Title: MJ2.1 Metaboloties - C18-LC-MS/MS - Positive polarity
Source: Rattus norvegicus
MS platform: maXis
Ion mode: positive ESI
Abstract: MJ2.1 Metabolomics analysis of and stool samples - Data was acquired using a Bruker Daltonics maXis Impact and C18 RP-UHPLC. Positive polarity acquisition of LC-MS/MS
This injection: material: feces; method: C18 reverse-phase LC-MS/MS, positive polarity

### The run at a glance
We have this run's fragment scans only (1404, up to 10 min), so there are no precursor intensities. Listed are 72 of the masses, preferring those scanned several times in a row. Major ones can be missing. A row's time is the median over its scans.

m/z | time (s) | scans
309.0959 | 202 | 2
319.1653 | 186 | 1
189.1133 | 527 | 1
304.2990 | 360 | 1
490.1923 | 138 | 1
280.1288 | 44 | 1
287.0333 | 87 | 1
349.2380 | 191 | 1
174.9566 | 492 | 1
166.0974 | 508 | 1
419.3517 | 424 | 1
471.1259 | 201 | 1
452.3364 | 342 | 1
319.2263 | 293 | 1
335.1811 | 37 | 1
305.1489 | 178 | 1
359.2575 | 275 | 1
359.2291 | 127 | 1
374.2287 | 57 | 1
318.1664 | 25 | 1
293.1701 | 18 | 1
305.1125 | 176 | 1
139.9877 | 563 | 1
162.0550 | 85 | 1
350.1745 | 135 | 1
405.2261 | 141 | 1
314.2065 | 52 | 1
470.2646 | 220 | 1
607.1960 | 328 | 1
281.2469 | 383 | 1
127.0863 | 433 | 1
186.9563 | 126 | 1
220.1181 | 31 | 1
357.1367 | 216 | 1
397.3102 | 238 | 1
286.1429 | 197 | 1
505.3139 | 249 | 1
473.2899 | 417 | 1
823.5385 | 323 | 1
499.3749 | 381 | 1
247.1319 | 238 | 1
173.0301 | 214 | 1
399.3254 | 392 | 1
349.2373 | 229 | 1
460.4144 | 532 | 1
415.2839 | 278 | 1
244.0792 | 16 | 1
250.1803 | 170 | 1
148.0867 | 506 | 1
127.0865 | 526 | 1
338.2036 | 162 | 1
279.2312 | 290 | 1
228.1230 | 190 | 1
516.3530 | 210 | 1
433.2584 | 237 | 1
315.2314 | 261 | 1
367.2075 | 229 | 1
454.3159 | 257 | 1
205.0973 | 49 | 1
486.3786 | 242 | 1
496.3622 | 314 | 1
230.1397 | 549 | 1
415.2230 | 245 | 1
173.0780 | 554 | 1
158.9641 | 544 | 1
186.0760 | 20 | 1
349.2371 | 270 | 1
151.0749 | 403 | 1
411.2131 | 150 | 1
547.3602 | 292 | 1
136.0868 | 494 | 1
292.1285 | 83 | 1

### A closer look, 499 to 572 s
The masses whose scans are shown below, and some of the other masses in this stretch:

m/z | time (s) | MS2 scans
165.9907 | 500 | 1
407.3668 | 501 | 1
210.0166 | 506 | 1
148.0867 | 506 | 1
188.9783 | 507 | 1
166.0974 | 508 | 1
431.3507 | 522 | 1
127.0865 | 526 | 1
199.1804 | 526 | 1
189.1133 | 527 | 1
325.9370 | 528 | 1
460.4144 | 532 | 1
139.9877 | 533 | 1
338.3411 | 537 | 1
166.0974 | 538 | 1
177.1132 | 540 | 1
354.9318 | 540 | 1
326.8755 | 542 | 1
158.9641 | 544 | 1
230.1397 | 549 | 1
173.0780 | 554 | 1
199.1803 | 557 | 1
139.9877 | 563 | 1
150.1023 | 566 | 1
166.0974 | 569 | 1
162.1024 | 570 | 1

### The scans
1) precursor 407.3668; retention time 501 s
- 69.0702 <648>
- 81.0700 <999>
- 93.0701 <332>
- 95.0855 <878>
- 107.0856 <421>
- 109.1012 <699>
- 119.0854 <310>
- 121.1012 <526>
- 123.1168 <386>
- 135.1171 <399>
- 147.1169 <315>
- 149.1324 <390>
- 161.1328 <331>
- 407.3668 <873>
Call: Composition C30H47+; not identified further. Estimated probability 0.97.
Peaks: 69.0702 C5H9+ | 81.0700 C6H9+ | 93.0701 C7H9+ | 95.0855 C7H11+ | 107.0856 C8H11+ | 109.1012 C8H13+ | 119.0854 C9H11+ | 121.1012 C9H13+ | 123.1168 C9H15+ | 135.1171 C10H15+ | 147.1169 C11H15+ | 149.1324 C11H17+ | 161.1328 C12H17+ | 407.3668 C30H47+ (precursor)

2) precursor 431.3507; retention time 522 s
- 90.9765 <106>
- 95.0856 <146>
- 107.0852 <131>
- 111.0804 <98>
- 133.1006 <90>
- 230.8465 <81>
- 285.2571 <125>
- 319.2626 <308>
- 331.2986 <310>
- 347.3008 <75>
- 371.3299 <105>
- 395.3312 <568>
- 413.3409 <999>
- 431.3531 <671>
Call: Tentative composition C28H47O3+. Estimated probability 0.88.
Peaks: 95.0856 C7H11+ | 107.0852 C8H11+ | 111.0804 C7H11O+ | 133.1006 C10H13+ | 285.2571 C21H33+ | 319.2626 C21H35O2+ | 331.2986 C23H39O+ | 371.3299 C26H43O+ | 395.3312 C28H43O+ | 413.3409 C28H45O2+ | 431.3531 C28H47O3+ (precursor)

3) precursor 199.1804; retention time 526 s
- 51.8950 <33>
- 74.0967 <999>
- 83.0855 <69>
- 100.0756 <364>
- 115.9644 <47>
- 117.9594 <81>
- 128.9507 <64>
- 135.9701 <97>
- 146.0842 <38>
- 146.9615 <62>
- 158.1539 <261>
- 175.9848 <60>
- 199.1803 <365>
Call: Likely formula C11H22N2O ([M+H]+, ion C11H23N2O+). Estimated probability 0.97. Likely class: Organic carbonic acids and derivatives.
Ranked candidates for C11H22N2O [M+H]+: 3-cyclohexyl-1,1-diethylurea, CCN(CC)C(=O)NC1CCCCC1: 0.35 | other: 0.65
Peaks: 74.0967 C4H12N+ | 83.0855 C6H11+ | 100.0756 C5H10NO+ | 158.1539 C9H20NO+ | 199.1803 C11H23N2O+ (precursor)

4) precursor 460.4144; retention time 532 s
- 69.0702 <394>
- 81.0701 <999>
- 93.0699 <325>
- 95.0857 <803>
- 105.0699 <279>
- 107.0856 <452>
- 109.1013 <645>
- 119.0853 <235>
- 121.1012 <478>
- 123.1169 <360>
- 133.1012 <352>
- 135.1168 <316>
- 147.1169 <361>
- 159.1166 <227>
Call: Likely formula C30H50O2 ([M+NH4]+, ion C30H54NO2+). Estimated probability 0.94. Likely class: Prenol lipids.
Ranked candidates for C30H50O2 [M+NH4]+: diepoxysqualene, CC(=CCCC=C(C)CCC=C(C)CCC1OC1(C)C)CCC=C(C)CCC1OC1(C)C: 0.20 | CC(=CCCC=C(C)CCC1OC1(C)C)CCC=C(C)CCC=C(C)CCC1OC1(C)C: 0.03 | other: 0.77
Peaks: 69.0702 C5H9+ | 81.0701 C6H9+ | 93.0699 C7H9+ | 95.0857 C7H11+ | 105.0699 C8H9+ | 107.0856 C8H11+ | 109.1013 C8H13+ | 119.0853 C9H11+ | 121.1012 C9H13+ | 123.1169 C9H15+ | 133.1012 C10H13+ | 135.1168 C10H15+ | 147.1169 C11H15+ | 159.1166 C12H15+

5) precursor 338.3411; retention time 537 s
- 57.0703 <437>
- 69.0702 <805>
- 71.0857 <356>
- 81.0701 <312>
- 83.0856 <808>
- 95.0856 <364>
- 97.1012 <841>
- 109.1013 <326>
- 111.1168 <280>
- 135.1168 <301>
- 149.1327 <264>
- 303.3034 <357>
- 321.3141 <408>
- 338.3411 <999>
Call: C22H43NO, seen as [M+H]+: FA 22:1 amide. Compound class: fatty acid amide.
Peaks: 57.0703 C4H9+ | 69.0702 C5H9+ | 71.0857 C5H11+ | 81.0701 C6H9+ | 83.0856 C6H11+ | 95.0856 C7H11+ | 97.1012 C7H13+ | 109.1013 C8H13+ | 111.1168 C8H15+ | 135.1168 C10H15+ | 149.1327 C11H17+ | 303.3034 C22H39+ | 321.3141 C22H41O+ | 338.3411 C22H44NO+ (precursor)

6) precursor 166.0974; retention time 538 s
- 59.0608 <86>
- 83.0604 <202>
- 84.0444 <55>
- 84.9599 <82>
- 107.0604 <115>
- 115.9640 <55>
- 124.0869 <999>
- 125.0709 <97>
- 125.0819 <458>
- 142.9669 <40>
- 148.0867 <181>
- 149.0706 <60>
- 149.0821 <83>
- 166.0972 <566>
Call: Likely formula C8H11N3O ([M+H]+, ion C8H12N3O+). Estimated probability 0.97.
Peaks: 59.0608 C2H7N2+ | 83.0604 C4H7N2+ | 84.0444 C4H6NO+ | 107.0604 C6H7N2+ | 124.0869 C6H10N3+ | 125.0709 C6H9N2O+ | 148.0867 C8H10N3+ | 149.0706 C8H9N2O+ | 166.0972 C8H12N3O+ (precursor)

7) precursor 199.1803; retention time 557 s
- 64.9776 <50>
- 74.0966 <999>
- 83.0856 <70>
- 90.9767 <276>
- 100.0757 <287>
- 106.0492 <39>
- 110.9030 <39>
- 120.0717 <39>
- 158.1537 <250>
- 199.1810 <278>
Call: Likely formula C11H22N2O ([M+H]+, ion C11H23N2O+). Estimated probability 0.91.
Ranked candidates for C11H22N2O [M+H]+: 3-cyclohexyl-1,1-diethylurea, CCN(CC)C(=O)NC1CCCCC1: 0.20 | other: 0.80
Peaks: 74.0966 C4H12N+ | 83.0856 C6H11+ | 100.0757 C5H10NO+ | 158.1537 C9H20NO+ | 199.1810 C11H23N2O+ (precursor)

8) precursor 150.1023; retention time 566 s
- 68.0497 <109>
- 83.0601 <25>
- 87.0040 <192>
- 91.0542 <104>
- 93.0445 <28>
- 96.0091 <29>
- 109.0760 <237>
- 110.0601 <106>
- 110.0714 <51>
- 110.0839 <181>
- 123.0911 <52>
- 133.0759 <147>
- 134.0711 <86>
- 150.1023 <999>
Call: Composition C8H12N3+; not identified further. Estimated probability 0.99.
Peaks: 68.0497 C4H6N+ | 83.0601 C4H7N2+ | 91.0542 C7H7+ | 93.0445 C5H5N2+ | 109.0760 C6H9N2+ | 110.0714 C5H8N3+ | 123.0911 C7H11N2+ | 133.0759 C8H9N2+ | 134.0711 C7H8N3+ | 150.1023 C8H12N3+ (precursor)

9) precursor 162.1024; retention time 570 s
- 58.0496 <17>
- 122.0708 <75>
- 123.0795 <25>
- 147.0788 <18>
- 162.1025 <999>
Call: Likely formula C9H11N3 ([M+H]+, ion C9H12N3+). Estimated probability 0.93.
Ranked candidates for C9H11N3 [M+H]+: 3-N-methyl-3-N-prop-2-ynylpyridine-3,4-diamine, C#CCN(C)c1cnccc1N: 0.06 | 3-N-methyl-3-N-prop-2-ynylpyridine-2,3-diamine, C#CCN(C)c1cccnc1N: 0.03 | 4-N-methyl-4-N-prop-2-ynylpyridine-3,4-diamine, C#CCN(C)c1ccncc1N: 0.03 | other: 0.88
Peaks: 122.0708 C6H8N3+ | 123.0795 C6H9N3+• | 147.0788 C8H9N3+• | 162.1025 C9H12N3+ (precursor)

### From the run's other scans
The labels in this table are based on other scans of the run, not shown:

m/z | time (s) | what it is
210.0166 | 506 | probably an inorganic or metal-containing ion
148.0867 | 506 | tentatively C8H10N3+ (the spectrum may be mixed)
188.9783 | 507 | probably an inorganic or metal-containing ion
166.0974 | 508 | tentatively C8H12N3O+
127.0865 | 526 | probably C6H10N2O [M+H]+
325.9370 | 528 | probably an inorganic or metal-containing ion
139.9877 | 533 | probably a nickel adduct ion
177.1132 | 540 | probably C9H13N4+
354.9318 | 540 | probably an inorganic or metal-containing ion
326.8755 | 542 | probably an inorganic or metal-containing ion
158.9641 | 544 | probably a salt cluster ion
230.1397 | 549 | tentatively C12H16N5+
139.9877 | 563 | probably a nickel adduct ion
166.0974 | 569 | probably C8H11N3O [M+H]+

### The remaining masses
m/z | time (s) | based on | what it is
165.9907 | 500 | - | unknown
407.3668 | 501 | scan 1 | C30H47+
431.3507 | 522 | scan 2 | tentatively C28H47O3+
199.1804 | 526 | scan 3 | probably C11H22N2O [M+H]+
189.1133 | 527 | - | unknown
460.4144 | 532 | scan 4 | probably C30H50O2 [M+NH4]+
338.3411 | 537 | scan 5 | putatively FA 22:1 amide, C22H43NO [M+H]+, usually a lab contaminant
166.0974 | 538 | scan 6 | probably C8H11N3O [M+H]+
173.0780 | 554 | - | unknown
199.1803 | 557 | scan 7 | probably C11H22N2O [M+H]+
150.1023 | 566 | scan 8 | C8H12N3+
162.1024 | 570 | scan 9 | probably C9H11N3 [M+H]+